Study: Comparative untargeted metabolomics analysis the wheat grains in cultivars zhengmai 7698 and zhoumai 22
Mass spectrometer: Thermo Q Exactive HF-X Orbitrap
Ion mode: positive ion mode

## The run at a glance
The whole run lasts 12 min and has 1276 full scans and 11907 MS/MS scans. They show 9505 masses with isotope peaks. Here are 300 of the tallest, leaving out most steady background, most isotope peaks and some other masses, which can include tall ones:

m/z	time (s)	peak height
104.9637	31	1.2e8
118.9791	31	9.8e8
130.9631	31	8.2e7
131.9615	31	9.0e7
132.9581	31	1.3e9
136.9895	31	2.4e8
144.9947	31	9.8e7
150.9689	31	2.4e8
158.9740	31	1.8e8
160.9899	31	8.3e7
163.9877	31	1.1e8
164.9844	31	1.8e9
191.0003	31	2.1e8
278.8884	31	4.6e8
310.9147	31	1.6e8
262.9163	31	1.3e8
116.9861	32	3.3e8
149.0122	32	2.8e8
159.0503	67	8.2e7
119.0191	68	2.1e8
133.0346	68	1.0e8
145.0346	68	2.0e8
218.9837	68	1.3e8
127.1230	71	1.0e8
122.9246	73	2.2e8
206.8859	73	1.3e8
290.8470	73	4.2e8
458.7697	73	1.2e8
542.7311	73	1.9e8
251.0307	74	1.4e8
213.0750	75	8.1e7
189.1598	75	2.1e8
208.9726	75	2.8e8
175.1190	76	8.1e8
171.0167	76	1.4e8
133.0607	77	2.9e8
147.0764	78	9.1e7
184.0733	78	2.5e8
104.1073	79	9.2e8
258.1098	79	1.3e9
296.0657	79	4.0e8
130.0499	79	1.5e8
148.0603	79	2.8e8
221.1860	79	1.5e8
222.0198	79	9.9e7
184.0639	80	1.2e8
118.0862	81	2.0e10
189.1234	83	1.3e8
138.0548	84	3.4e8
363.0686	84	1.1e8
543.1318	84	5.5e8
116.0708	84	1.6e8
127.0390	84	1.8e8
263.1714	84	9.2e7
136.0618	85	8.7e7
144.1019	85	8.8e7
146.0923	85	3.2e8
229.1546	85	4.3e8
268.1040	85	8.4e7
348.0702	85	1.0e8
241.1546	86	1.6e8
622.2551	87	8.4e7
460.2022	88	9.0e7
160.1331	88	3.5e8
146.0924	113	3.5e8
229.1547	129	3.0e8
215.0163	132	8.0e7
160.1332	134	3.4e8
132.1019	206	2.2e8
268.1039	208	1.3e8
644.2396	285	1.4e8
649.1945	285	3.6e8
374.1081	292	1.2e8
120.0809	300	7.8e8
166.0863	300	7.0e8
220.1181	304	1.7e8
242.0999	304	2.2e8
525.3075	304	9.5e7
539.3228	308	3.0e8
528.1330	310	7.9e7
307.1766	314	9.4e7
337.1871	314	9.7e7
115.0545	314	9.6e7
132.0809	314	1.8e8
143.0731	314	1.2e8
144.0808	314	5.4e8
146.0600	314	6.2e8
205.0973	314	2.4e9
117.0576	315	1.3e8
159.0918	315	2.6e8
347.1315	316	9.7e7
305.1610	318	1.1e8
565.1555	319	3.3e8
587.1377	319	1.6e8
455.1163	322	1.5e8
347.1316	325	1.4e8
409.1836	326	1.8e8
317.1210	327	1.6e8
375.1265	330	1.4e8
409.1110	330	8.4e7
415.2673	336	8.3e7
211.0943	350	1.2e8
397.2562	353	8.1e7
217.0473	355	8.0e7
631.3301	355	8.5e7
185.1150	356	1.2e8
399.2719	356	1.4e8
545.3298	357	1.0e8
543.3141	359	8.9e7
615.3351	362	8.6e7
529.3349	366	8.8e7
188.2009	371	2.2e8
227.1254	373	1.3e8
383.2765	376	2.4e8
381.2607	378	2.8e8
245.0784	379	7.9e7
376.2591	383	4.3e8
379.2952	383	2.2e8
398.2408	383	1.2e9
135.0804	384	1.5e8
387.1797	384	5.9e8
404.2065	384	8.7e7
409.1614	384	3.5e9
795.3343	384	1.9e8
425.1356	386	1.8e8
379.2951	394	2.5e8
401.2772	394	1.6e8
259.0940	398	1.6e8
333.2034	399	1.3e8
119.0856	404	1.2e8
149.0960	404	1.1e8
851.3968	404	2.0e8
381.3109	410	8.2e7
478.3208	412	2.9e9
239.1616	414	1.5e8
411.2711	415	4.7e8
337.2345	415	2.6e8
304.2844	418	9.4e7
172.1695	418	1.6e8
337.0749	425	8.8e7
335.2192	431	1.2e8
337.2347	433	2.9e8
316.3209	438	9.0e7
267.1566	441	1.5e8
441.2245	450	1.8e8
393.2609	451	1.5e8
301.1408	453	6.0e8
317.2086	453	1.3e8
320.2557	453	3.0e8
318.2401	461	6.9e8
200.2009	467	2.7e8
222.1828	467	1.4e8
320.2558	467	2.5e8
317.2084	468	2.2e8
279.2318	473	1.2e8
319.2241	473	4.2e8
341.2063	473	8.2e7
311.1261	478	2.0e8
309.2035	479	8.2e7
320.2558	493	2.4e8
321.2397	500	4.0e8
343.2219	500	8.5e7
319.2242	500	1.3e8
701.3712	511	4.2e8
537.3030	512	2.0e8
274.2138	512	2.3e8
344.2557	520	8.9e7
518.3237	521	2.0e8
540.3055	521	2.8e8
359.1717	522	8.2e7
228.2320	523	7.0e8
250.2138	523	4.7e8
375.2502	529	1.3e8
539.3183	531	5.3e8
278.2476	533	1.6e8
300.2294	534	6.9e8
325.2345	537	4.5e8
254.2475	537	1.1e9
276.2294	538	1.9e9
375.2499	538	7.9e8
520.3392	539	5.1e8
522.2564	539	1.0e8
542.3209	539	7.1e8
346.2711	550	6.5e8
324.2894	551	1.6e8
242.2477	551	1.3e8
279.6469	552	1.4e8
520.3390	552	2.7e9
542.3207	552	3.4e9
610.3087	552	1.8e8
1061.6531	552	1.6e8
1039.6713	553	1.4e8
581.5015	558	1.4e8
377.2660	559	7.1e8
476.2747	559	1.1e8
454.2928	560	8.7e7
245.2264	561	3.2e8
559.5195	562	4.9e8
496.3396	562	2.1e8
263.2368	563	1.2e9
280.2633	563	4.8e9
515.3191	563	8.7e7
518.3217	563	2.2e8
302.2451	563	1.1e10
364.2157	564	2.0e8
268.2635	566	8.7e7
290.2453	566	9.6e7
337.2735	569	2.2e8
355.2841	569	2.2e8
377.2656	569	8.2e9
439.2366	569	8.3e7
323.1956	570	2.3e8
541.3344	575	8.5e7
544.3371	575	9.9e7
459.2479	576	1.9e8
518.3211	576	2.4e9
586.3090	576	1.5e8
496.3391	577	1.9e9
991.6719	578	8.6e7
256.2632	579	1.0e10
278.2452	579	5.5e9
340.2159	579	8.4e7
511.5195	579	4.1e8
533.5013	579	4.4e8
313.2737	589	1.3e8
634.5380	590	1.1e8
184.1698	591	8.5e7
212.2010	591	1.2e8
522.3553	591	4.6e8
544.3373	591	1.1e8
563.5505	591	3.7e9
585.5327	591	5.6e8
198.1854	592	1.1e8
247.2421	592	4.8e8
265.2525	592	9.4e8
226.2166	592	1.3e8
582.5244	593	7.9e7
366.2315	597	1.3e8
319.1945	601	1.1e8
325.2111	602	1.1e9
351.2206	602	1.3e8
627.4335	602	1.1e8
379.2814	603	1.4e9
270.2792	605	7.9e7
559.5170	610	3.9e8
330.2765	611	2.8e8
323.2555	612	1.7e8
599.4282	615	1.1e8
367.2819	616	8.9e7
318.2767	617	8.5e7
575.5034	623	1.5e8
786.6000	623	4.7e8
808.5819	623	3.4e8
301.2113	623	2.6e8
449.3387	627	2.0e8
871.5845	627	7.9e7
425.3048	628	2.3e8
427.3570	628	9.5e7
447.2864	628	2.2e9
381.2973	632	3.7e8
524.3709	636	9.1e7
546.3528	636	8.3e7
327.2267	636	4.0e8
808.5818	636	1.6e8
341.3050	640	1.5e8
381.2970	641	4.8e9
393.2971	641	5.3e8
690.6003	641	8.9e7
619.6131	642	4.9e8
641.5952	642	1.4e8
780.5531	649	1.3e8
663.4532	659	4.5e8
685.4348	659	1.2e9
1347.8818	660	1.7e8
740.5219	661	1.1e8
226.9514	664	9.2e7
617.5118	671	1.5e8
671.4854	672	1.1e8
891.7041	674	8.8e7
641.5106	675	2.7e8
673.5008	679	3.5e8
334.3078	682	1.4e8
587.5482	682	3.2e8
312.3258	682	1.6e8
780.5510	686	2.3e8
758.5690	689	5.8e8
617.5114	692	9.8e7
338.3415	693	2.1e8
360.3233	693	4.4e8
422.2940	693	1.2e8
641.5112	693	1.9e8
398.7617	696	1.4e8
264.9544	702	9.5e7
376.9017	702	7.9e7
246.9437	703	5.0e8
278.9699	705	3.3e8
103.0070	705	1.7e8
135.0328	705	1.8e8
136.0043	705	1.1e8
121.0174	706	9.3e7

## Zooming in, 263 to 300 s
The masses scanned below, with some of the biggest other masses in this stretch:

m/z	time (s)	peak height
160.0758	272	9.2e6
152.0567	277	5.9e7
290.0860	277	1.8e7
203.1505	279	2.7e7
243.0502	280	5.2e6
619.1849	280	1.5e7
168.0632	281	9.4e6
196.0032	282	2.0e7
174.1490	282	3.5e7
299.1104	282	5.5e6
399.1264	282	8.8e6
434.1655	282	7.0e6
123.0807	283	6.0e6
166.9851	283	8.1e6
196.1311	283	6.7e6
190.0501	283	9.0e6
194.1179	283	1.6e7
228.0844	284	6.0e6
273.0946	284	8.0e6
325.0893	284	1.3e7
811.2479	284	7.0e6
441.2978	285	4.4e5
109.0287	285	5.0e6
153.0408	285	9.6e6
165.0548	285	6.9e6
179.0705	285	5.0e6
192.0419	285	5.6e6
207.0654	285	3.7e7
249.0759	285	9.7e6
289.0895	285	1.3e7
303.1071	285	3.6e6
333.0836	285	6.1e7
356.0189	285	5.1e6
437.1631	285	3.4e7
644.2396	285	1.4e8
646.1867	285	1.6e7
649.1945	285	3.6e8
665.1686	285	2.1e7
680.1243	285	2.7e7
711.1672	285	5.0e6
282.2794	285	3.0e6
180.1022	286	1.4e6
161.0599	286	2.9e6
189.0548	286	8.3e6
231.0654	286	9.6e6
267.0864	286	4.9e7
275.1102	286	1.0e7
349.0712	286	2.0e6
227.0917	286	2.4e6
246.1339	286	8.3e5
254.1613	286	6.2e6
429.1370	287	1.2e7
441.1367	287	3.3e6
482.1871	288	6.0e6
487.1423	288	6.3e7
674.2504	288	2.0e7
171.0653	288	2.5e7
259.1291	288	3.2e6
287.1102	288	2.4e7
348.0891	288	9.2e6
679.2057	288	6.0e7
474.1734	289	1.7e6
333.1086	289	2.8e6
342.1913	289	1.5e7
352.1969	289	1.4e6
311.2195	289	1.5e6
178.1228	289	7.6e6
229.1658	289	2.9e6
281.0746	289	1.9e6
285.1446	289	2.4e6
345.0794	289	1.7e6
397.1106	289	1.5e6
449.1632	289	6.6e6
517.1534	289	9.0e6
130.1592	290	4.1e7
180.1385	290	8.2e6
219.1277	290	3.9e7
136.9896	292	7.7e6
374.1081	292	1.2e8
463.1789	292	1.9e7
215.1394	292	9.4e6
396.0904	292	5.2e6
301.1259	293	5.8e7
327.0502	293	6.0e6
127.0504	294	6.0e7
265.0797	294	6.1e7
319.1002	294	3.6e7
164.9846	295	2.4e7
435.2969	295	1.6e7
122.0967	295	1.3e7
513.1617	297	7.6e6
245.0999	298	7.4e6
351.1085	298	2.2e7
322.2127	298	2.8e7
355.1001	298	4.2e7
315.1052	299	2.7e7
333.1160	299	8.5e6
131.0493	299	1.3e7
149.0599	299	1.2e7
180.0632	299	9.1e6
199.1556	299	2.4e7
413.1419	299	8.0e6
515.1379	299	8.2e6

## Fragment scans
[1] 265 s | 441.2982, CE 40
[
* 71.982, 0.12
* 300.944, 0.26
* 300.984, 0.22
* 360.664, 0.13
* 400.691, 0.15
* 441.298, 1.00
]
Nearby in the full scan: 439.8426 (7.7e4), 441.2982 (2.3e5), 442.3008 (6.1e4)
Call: Best ion formula, uncertain: C26H42NaO4+. This ion alone may not settle the call.

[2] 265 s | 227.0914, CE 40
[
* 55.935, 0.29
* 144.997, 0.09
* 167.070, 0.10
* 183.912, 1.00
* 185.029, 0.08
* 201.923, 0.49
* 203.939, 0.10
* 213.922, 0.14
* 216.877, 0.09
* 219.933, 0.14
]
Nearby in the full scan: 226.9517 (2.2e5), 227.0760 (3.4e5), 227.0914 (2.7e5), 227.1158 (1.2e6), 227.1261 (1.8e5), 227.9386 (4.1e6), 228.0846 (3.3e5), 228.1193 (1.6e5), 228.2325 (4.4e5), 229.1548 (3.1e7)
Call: Best ion formula, uncertain: C11H15O5+. This ion alone may not settle the call. Some main peaks are unassigned, so the spectrum may be mixed. The spectrum may be mixed.

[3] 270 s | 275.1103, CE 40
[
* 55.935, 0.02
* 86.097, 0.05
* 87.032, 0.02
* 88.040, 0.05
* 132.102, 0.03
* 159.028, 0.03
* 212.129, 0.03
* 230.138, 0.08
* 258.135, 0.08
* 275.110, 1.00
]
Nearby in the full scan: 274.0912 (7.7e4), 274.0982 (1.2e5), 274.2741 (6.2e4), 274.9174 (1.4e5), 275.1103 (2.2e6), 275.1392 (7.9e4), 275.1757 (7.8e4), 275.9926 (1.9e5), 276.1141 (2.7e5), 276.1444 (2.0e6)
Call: Small ions: 88.040 C3H6NO2+, 86.097 C5H12N+.

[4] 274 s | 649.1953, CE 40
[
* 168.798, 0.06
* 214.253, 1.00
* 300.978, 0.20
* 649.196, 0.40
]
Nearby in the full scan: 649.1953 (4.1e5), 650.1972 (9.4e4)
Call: Ion formula C25H38NaO18+; adduct and structure open. This scan alone may not settle the call. Some main peaks are unassigned, so the spectrum may be mixed.

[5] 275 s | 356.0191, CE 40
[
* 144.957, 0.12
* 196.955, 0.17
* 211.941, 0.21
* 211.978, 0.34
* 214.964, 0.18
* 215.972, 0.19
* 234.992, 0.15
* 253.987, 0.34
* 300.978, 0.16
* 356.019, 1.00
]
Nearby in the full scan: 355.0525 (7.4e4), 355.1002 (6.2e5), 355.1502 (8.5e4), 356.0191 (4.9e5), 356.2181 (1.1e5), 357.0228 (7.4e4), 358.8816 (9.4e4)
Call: Likely inorganic or metal-containing ion.

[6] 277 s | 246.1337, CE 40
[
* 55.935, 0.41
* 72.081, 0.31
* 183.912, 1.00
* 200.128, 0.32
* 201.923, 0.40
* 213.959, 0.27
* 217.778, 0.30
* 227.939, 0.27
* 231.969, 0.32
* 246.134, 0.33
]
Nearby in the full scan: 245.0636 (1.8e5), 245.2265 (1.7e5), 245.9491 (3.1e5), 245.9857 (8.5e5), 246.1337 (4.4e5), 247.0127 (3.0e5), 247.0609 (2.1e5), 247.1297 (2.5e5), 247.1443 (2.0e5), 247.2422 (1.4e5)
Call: Best ion formula, uncertain: C11H20NO5+. This spectrum alone may not be enough to confirm it. Some main peaks are unassigned, so the spectrum may be mixed. The spectrum may be mixed.

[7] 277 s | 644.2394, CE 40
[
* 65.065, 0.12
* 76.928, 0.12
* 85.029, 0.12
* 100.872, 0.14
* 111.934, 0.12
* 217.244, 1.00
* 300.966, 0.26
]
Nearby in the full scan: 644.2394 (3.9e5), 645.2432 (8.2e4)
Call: Elutes with scan 4, and the two masses fit one molecule, C25H38O18, as [M+Na]+ there and [M+NH4]+ here. The ion is then C25H42NO18+.

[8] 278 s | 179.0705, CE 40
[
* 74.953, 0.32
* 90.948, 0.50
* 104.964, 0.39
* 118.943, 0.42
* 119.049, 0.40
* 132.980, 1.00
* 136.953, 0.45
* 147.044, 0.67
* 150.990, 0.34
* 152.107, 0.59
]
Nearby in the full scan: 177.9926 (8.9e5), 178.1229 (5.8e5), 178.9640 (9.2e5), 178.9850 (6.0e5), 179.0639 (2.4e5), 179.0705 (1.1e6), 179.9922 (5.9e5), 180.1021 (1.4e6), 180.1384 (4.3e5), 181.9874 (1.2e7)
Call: Precursor loses CH4O to 147.044, C2H4O2 to 119.049. The spectrum may be mixed.

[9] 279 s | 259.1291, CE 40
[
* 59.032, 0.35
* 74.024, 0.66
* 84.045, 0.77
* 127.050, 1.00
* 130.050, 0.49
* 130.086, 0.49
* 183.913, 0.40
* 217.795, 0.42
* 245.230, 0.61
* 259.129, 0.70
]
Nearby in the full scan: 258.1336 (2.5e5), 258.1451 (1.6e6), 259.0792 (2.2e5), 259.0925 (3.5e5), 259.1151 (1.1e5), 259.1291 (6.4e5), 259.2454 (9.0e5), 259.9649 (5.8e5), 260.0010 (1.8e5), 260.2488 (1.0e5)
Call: C11H19N2O5+; most likely C11H18N2O5 as [M+H]+. No structure assigned. The spectrum may be mixed.
Annotated peaks:
259.129 precursor
130.086 C6H12NO2+
130.050 C5H8NO3+
127.050 C5H7N2O2+
84.045 C4H6NO+
74.024 C2H4NO2+

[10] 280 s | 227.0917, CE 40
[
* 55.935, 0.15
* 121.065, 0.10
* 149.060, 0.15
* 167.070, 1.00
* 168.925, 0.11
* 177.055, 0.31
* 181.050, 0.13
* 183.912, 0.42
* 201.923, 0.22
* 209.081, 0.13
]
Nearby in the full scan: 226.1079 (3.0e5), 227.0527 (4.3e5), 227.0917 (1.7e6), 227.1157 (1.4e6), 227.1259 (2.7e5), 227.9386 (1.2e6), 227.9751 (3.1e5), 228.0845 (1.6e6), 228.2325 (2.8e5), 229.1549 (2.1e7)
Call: C11H15O5+; most likely C11H14O5 as [M+H]+. No structure assigned.
Annotated peaks:
209.081 C11H13O4+ loss of H2O
181.050 C9H9O4+ loss of C2H6O
177.055 C10H9O3+
167.070 C9H11O3+ loss of C2H4O2
149.060 C9H9O2+ loss of C2H6O3
121.065 C8H9O+

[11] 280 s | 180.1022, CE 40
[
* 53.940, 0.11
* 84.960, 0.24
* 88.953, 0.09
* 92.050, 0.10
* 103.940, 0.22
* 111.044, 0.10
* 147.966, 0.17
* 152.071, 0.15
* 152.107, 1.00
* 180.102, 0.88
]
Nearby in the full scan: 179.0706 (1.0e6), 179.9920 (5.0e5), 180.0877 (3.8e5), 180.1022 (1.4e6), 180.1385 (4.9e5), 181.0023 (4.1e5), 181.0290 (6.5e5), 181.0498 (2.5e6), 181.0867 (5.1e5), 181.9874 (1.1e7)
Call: Tentatively fusaric acid, CCCCc1ccc(C(=O)O)nc1 (C10H13NO2, [M+H]+). The spectrum may be mixed.
Candidates for C10H13NO2 [M+H]+, with the chance of each:
fusaric acid, CCCCc1ccc(C(=O)O)nc1 (53%)
other (47%)
Annotated peaks:
180.102 precursor
152.107 C9H14NO+ loss of CO
152.071 C8H10NO2+ loss of C2H4
111.044 C6H7O2+ loss of C4H7N
92.050 C6H6N+ loss of C4H8O2

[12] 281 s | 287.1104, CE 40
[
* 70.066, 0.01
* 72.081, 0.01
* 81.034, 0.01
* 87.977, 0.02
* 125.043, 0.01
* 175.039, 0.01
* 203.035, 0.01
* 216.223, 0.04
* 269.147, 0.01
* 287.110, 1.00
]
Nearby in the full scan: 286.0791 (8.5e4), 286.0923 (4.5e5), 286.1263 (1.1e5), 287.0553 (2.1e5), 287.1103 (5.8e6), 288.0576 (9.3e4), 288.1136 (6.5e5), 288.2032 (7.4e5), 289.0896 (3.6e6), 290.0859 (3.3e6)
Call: Small ions: 81.034 C5H5O+, 72.081 C4H10N+, 70.066 C4H8N+.

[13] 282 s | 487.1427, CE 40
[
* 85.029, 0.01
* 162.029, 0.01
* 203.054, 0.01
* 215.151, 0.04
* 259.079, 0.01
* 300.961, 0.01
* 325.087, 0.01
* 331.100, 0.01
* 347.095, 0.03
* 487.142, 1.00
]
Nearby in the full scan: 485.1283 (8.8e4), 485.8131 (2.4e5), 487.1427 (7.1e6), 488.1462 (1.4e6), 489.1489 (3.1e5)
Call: C19H28NaO13+; most likely C19H28O13 as [M+Na]+. No structure assigned.
Annotated peaks:
487.142 precursor
347.095 C12H20NaO10+
331.100 C12H20NaO9+
259.079 C9H16NaO7+
203.054 C6H12NaO6+
162.029 C7H7NaO3+•
85.029 C4H5O2+

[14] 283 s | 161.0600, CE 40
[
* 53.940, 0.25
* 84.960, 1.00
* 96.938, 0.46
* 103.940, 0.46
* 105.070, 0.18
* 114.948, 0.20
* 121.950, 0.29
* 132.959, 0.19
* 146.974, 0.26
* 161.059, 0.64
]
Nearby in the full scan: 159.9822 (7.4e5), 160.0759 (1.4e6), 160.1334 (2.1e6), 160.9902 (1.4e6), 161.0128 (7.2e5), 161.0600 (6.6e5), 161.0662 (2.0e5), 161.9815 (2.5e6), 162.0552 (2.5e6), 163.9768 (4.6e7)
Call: Small ions: 105.070 C8H9+. The spectrum may be mixed.

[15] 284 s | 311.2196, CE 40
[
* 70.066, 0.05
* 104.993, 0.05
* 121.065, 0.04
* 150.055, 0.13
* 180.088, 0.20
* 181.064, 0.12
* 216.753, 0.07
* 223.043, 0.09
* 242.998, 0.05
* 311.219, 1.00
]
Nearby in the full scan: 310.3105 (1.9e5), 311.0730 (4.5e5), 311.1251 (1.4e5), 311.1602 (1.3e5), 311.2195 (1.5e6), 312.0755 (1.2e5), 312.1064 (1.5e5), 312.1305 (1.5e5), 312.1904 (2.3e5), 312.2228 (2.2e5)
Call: Small ions: 70.066 C4H8N+.

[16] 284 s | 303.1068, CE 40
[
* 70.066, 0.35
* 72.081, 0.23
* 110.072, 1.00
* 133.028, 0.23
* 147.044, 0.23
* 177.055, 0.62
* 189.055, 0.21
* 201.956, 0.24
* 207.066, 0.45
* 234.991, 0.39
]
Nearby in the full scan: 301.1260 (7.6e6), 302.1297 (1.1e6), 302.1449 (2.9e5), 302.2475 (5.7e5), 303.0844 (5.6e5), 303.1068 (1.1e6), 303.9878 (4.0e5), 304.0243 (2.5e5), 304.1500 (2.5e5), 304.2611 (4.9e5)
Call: Small ions: 110.072 C5H8N3+, 72.081 C4H10N+, 70.066 C4H8N+.

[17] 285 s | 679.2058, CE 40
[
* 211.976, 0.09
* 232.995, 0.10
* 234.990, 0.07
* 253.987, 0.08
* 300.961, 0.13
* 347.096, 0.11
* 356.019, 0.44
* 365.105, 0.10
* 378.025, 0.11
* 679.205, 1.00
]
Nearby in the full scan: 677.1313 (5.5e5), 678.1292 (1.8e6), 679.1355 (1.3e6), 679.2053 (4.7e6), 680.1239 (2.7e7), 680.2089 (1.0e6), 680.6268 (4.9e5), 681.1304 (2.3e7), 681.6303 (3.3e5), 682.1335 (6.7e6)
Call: C26H40NaO19+; most likely C26H40O19 as [M+Na]+. No structure assigned. This scan alone may not settle the call.
Annotated peaks:
679.205 precursor
365.105 C12H22NaO11+
347.096 C12H20NaO10+

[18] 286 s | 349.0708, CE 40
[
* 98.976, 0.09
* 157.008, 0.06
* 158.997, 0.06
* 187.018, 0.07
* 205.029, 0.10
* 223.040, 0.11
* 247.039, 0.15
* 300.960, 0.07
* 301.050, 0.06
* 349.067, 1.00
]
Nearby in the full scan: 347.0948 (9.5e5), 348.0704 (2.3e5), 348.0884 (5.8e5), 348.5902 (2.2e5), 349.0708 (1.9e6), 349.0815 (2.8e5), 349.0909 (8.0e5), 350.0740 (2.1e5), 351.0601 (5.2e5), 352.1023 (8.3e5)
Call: Precursor loses C6H10O5 to 187.018.

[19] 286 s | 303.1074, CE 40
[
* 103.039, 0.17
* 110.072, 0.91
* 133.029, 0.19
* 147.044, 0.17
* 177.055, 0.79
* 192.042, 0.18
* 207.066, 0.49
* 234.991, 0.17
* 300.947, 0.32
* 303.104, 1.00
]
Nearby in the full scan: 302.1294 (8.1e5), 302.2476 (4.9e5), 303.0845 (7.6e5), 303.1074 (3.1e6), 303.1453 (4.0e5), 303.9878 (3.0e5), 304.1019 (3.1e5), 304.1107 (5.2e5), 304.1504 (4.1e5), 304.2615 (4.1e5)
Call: Small ions: 110.072 C5H8N3+, 103.039 C4H7O3+.

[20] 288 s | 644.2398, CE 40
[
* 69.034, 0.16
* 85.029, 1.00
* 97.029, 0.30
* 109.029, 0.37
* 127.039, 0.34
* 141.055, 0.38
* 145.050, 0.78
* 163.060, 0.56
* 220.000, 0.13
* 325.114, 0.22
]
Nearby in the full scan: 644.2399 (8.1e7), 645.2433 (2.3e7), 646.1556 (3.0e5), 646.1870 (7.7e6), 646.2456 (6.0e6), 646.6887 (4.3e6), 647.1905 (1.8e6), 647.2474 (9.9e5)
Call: This mass peaks at the same time as that of scan 4, and the two masses fit one molecule, C25H38O18, as [M+Na]+ there and [M+NH4]+ here. That would make the ion C25H42NO18+.
Annotated peaks:
325.114 C12H21O10+
163.060 C6H11O5+
145.050 C6H9O4+
141.055 C7H9O3+
127.039 C6H7O3+
109.029 C6H5O2+
97.029 C5H5O2+
85.029 C4H5O2+
69.034 C4H5O+

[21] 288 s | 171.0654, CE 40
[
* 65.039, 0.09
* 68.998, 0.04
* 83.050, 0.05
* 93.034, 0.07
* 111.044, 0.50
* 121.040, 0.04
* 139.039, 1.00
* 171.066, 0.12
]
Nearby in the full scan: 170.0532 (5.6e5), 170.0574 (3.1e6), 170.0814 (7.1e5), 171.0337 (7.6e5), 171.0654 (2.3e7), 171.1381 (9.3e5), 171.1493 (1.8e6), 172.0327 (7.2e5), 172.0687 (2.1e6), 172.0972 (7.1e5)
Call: Ion formula C8H11O4+; adduct and structure open.
Annotated peaks:
171.066 precursor
139.039 C7H7O3+ loss of CH4O
111.044 C6H7O2+ loss of C2H4O2
93.034 C6H5O+ loss of C2H6O3
83.050 C5H7O+ loss of C3H4O3
65.039 C5H5+

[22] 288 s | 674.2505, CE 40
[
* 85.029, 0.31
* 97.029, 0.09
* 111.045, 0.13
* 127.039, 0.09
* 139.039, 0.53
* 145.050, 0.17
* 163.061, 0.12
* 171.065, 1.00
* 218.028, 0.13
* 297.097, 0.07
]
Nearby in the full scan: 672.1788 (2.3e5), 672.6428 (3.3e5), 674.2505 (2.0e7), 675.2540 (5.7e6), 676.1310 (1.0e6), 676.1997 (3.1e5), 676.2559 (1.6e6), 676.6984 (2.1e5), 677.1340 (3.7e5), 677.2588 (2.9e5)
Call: Elutes with scan 17, and the two masses fit one molecule, C26H40O19, as [M+Na]+ there and [M+NH4]+ here. So this ion is probably C26H44NO19+.
Annotated peaks:
297.097 C14H17O7+
171.065 C8H11O4+
163.061 C6H11O5+
145.050 C6H9O4+
139.039 C7H7O3+
127.039 C6H7O3+
111.045 C6H7O2+
97.029 C5H5O2+
85.029 C4H5O2+

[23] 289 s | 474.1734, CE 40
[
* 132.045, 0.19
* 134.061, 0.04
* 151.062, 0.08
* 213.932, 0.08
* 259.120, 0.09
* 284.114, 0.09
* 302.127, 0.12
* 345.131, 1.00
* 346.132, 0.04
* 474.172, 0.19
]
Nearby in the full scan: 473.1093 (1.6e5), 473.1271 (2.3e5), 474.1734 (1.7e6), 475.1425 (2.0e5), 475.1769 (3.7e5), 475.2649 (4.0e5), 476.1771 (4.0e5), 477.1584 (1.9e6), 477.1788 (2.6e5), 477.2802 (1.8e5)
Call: [M+H]+ of C20H23N7O7, probably Folinic acid, Nc1nc(=O)c2c([nH]1)NCC(CNc1ccc(C(=O)NC(CCC(=O)O)C(=O)O)cc1)N2C=O.
Candidates for C20H23N7O7 [M+H]+, with the chance of each:
Folinic acid, Nc1nc(=O)c2c([nH]1)NCC(CNc1ccc(C(=O)NC(CCC(=O)O)C(=O)O)cc1)N2C=O (71%)
other (29%)
Annotated peaks:
474.172 precursor
345.131 C15H17N6O4+
302.127 C14H16N5O3+
259.120 C13H15N4O2+
151.062 C6H7N4O+
134.061 C8H8NO+
132.045 C8H6NO+

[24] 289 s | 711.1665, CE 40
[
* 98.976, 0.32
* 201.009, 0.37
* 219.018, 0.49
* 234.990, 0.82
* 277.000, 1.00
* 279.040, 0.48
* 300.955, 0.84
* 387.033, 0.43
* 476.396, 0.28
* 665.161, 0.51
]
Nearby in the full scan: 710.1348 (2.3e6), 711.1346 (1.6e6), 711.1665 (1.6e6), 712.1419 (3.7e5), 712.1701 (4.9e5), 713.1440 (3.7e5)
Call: Precursor loses CH2O2 to 665.161. Formula candidates: C25H37N4O16P2+, score 0.34. The spectrum may be mixed.

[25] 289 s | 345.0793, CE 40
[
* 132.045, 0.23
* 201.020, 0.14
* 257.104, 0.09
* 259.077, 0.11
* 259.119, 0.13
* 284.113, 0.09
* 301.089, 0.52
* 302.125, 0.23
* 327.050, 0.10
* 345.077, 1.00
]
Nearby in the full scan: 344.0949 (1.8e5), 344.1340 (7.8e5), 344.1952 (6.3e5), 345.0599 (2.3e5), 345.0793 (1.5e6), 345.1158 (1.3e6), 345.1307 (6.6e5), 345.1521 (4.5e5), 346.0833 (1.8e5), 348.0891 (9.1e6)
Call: Precursor loses CO2 to 301.089. The spectrum may be mixed.

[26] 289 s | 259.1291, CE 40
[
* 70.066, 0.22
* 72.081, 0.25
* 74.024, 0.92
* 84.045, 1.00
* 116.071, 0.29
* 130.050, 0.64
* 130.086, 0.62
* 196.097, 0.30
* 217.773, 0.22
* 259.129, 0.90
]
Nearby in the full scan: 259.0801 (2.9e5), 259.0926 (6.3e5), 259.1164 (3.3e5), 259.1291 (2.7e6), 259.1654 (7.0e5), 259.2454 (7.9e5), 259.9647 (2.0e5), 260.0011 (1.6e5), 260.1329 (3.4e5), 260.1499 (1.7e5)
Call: C11H19N2O5+; most likely C11H18N2O5 as [M+H]+. No structure assigned. Likely class: Carboxylic acids and derivatives. The spectrum may be mixed.
Annotated peaks:
259.129 precursor
196.097 C10H14NO3+ loss of CH5NO2
130.086 C6H12NO2+
130.050 C5H8NO3+
116.071 C5H10NO2+
84.045 C4H6NO+
74.024 C2H4NO2+
72.081 C4H10N+
70.066 C4H8N+

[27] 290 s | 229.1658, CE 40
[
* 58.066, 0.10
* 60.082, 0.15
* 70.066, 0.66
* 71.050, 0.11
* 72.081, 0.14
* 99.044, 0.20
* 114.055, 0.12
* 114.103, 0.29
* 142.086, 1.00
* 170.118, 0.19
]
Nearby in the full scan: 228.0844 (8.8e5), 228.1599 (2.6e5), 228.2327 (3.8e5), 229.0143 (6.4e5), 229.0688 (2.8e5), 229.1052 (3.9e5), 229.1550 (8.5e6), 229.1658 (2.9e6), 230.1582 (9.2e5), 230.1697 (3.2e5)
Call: Formula candidates: C10H21N4O2+, score 0.94. If right, neutral C10H20N4O2, [M+H]+. Assuming C10H21N4O2+: peaks explained: 170.118 C9H16NO2+, 142.086 C7H12NO2+, 114.103 C5H12N3+, 114.055 C5H8NO2+, 99.044 C5H7O2+, 72.081 C4H10N+, 71.050 C4H7O+, 70.066 C4H8N+, 60.082 C3H10N+, 58.066 C3H8N+. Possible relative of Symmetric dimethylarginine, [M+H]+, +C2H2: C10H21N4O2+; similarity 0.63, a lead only. The spectrum may be mixed.

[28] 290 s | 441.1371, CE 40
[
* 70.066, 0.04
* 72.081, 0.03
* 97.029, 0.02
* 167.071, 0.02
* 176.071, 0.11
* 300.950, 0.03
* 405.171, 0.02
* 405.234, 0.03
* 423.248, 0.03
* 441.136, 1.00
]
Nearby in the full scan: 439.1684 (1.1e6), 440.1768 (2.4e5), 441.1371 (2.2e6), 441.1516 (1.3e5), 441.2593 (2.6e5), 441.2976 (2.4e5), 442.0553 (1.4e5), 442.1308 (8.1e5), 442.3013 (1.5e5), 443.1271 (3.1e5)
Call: Small ions: 97.029 C5H5O2+, 72.081 C4H10N+, 70.066 C4H8N+.

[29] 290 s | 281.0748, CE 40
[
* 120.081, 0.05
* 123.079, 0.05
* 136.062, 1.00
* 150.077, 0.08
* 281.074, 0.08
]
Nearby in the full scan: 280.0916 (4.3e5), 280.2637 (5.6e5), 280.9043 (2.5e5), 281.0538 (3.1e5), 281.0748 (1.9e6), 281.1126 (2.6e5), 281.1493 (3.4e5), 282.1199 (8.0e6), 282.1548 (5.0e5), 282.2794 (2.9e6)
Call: Likely inorganic or metal-containing ion. This scan alone may not settle the call.

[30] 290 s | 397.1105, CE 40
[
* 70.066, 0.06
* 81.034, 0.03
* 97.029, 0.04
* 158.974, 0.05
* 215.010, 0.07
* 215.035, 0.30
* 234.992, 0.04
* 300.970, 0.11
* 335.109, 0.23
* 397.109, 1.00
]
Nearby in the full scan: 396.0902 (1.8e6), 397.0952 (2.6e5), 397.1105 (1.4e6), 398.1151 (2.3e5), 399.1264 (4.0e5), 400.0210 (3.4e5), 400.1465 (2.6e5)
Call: Small ions: 97.029 C5H5O2+, 81.034 C5H5O+, 70.066 C4H8N+.

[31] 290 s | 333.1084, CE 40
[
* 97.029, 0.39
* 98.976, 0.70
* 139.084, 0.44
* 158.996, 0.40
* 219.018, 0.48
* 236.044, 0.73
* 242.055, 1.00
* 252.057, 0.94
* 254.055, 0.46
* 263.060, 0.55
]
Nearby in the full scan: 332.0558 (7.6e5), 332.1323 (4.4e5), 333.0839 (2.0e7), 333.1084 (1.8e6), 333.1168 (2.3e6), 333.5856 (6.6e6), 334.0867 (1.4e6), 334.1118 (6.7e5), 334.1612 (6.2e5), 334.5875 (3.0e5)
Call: Small ions: 97.029 C5H5O2+. The spectrum may be mixed.

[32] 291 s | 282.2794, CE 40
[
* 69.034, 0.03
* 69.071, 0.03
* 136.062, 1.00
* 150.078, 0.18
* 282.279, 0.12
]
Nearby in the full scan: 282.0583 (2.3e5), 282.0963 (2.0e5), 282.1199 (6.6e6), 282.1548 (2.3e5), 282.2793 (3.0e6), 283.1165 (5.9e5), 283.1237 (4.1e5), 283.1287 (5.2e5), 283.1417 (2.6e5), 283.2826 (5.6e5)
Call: Best ion formula, uncertain: C18H36NO+. Some main peaks are unassigned, so the spectrum may be mixed. The spectrum may be mixed.

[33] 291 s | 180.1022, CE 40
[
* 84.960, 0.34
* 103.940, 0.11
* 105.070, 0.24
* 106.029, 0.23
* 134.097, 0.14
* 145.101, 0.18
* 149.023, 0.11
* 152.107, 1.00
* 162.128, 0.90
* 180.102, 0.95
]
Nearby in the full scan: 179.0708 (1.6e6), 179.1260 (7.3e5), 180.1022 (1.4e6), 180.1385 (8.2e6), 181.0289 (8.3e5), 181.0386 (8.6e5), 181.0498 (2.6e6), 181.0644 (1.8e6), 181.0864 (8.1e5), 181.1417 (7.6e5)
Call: Tentatively fusaric acid, CCCCc1ccc(C(=O)O)nc1 (C10H13NO2, [M+H]+). The spectrum may be mixed.
Candidates for C10H13NO2 [M+H]+, with the chance of each:
fusaric acid, CCCCc1ccc(C(=O)O)nc1 (65%)
other (35%)
Annotated peaks:
180.102 precursor
152.107 C9H14NO+ loss of CO
134.097 C9H12N+ loss of CH2O2
106.029 C6H4NO+ loss of C4H10O
105.070 C8H9+ loss of C2H5NO2

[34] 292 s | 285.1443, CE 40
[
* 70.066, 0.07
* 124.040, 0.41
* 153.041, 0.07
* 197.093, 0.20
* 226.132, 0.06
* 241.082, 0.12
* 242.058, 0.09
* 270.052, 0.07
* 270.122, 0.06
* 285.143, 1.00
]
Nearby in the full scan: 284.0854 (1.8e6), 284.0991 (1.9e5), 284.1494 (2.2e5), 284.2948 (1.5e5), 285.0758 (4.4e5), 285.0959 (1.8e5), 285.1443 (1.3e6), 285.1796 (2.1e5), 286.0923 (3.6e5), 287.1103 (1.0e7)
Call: Formula candidates: C13H21N2O5+, score 0.85. If right, neutral C13H20N2O5, [M+H]+. Assuming C13H21N2O5+: fragments: 241.082 C10H13N2O5+, 197.093 C9H13N2O3+, 124.040 C6H6NO2+, 70.066 C4H8N+. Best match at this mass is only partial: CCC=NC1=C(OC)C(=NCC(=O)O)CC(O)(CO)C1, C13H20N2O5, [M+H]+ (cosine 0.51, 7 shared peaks).

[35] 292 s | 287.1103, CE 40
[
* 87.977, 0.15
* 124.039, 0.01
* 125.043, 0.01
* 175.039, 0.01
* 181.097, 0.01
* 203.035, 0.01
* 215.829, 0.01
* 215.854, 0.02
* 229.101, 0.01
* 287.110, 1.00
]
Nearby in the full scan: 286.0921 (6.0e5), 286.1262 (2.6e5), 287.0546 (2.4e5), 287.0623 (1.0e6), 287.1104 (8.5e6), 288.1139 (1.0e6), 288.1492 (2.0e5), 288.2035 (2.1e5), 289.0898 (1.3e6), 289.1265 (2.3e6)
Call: Best ion formula, uncertain: C11H20NaO7+. May be an in-source fragment.

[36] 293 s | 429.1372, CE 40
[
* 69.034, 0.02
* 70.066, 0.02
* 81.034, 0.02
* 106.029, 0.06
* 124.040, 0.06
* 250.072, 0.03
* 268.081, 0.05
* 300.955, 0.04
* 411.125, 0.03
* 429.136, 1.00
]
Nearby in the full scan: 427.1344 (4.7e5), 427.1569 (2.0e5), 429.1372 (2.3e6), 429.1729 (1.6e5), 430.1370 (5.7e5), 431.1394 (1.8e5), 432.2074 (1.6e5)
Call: Small ions: 124.040 C6H6NO2+, 81.034 C5H5O+, 70.066 C4H8N+, 69.034 C4H5O+. Formula candidates: C18H22N4NaO7+, score 0.18.

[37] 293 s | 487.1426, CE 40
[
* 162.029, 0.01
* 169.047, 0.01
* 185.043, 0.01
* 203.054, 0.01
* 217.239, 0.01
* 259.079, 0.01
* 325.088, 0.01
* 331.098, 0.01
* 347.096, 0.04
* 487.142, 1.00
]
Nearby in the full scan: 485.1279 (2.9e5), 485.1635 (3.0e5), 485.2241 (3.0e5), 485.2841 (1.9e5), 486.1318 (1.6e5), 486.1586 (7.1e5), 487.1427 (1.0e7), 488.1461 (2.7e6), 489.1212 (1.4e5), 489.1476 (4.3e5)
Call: Ion formula C19H28NaO13+; adduct and structure open.
Annotated peaks:
487.142 precursor
347.096 C12H20NaO10+
259.079 C9H16NaO7+
203.054 C6H12NaO6+
185.043 C6H10NaO5+
169.047 C6H10NaO4+
162.029 C7H7NaO3+•

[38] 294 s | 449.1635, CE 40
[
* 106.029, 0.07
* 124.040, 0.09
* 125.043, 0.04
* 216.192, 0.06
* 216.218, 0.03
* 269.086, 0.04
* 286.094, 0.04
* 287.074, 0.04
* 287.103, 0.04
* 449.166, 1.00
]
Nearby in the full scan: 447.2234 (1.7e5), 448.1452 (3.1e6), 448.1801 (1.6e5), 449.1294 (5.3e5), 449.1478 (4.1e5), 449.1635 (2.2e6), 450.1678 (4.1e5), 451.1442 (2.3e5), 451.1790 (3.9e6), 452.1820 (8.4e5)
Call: Small ions: 124.040 C6H6NO2+.

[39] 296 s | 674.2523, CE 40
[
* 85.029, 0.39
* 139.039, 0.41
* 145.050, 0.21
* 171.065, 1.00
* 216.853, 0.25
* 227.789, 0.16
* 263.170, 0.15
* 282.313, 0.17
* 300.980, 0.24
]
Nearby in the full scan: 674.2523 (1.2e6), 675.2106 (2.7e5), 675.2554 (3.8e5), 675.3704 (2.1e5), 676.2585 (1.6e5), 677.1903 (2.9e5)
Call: Elutes with scan 17, and together they fit one molecule, C26H40O19, as [M+Na]+ there and [M+NH4]+ here. The ion is then C26H44NO19+.
Annotated peaks:
171.065 C8H11O4+
145.050 C6H9O4+
139.039 C7H7O3+
85.029 C4H5O2+

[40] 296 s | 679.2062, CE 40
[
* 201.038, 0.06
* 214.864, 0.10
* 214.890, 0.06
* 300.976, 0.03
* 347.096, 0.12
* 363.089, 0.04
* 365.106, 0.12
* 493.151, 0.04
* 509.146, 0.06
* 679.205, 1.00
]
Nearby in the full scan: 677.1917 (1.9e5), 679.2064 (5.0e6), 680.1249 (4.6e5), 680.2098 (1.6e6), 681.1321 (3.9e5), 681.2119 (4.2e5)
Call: C26H40NaO19+; most likely C26H40O19 as [M+Na]+. No structure assigned.
Annotated peaks:
679.205 precursor
365.106 C12H22NaO11+
363.089 C12H20NaO11+
347.096 C12H20NaO10+
201.038 C6H10NaO6+

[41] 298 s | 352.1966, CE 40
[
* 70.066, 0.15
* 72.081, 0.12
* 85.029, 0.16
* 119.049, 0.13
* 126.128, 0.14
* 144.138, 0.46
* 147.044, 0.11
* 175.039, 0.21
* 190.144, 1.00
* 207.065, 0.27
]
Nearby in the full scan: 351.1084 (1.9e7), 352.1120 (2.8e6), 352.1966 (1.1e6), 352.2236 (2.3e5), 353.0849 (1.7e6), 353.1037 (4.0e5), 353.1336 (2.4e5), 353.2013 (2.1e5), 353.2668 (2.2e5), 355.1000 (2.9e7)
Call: C15H30NO8+; most likely C15H29NO8 as [M+H]+. No structure assigned.
Annotated peaks:
190.144 C9H20NO3+
175.039 C10H7O3+
147.044 C9H7O2+
144.138 C8H18NO+
126.128 C8H16N+
119.049 C8H7O+
85.029 C4H5O2+
72.081 C4H10N+
70.066 C4H8N+

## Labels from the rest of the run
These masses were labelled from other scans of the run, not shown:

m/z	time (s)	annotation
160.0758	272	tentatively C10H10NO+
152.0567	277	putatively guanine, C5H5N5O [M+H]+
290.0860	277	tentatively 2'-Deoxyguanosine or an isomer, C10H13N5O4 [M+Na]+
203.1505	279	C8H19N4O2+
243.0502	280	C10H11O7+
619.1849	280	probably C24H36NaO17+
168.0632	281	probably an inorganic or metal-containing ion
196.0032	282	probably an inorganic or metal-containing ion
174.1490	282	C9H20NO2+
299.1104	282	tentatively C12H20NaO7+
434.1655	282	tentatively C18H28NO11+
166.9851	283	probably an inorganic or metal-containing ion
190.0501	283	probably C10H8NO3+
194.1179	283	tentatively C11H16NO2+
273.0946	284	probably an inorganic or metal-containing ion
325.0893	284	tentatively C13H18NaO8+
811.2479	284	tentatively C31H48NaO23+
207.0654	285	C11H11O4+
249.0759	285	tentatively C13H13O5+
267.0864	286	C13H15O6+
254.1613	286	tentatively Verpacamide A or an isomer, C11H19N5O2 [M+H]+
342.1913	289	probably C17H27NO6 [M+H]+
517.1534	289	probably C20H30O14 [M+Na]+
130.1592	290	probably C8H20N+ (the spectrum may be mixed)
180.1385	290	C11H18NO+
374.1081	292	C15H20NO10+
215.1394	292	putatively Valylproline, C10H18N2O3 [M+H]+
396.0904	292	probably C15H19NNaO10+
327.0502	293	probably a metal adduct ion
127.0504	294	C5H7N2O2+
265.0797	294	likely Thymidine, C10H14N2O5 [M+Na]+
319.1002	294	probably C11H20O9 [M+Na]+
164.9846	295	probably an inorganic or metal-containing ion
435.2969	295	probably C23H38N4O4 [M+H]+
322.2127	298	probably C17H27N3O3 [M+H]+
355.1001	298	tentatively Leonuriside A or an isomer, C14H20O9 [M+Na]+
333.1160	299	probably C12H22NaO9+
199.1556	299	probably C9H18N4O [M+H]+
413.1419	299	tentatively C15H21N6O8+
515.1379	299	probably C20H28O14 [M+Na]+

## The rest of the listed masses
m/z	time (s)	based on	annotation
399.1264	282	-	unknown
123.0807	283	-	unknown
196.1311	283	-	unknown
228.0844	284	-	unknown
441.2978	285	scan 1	tentatively C26H42NaO4+
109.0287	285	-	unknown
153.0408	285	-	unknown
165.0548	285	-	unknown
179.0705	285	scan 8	unknown
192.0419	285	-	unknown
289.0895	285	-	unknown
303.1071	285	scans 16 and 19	unknown
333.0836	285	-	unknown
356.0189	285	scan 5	probably an inorganic or metal-containing ion
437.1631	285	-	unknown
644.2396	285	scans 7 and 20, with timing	probably [M+NH4]+ of the molecule that gives 649.1945 (C25H38O18)
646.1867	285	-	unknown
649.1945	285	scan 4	probably C25H38NaO18+ (the spectrum may be mixed), which with 644.2396 and 665.1686 fits [M+Na]+ of C25H38O18
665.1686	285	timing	probably [M+K]+ of the molecule that gives 649.1945 (C25H38O18)
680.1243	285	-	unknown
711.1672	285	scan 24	unknown
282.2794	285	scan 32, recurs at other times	tentatively C18H36NO+ (the spectrum may be mixed) (perhaps background, or a peak's tail)
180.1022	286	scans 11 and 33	tentatively fusaric acid, C10H13NO2 [M+H]+ (the spectrum may be mixed)
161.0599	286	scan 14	unknown
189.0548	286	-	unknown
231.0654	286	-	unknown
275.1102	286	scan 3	unknown
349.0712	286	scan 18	unknown
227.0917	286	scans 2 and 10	probably C11H14O5 [M+H]+
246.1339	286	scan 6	tentatively C11H20NO5+ (the spectrum may be mixed)
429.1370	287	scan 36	unknown
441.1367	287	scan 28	unknown
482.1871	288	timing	probably [M+NH4]+ of the molecule that gives 487.1423 (C19H28O13)
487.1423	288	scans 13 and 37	probably C19H28O13 [M+Na]+
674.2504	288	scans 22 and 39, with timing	probably [M+NH4]+ of the molecule that gives 679.2057 (C26H40O19)
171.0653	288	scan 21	C8H11O4+
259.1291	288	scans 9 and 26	probably C11H18N2O5 [M+H]+ (the spectrum may be mixed)
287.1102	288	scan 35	tentatively C11H20NaO7+
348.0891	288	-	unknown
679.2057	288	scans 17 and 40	probably C26H40O19 [M+Na]+
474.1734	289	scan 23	likely Folinic acid, C20H23N7O7 [M+H]+
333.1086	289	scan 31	unknown
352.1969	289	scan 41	probably C15H29NO8 [M+H]+
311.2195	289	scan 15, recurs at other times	unknown (perhaps background, or a peak's tail)
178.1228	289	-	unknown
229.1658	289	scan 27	unknown
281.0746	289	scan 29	probably an inorganic or metal-containing ion
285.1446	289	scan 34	unknown
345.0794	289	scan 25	unknown
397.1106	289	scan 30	unknown
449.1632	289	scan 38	unknown
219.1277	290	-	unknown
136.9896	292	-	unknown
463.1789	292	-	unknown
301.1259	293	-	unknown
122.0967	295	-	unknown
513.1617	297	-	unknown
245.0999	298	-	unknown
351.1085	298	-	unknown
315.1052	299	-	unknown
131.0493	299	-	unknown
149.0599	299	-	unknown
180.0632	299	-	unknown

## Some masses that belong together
- At 285 s, 3 masses probably come from one molecule, C25H38O18: 649.1945 [M+Na]+, 644.2396 [M+NH4]+ and 665.1686 [M+K]+.
- At 288 s, 2 masses probably come from one molecule, C19H28O13: 487.1423 [M+Na]+ and 482.1871 [M+NH4]+.
- At 288 s, 2 masses probably come from one molecule, C26H40O19: 679.2057 [M+Na]+ and 674.2504 [M+NH4]+.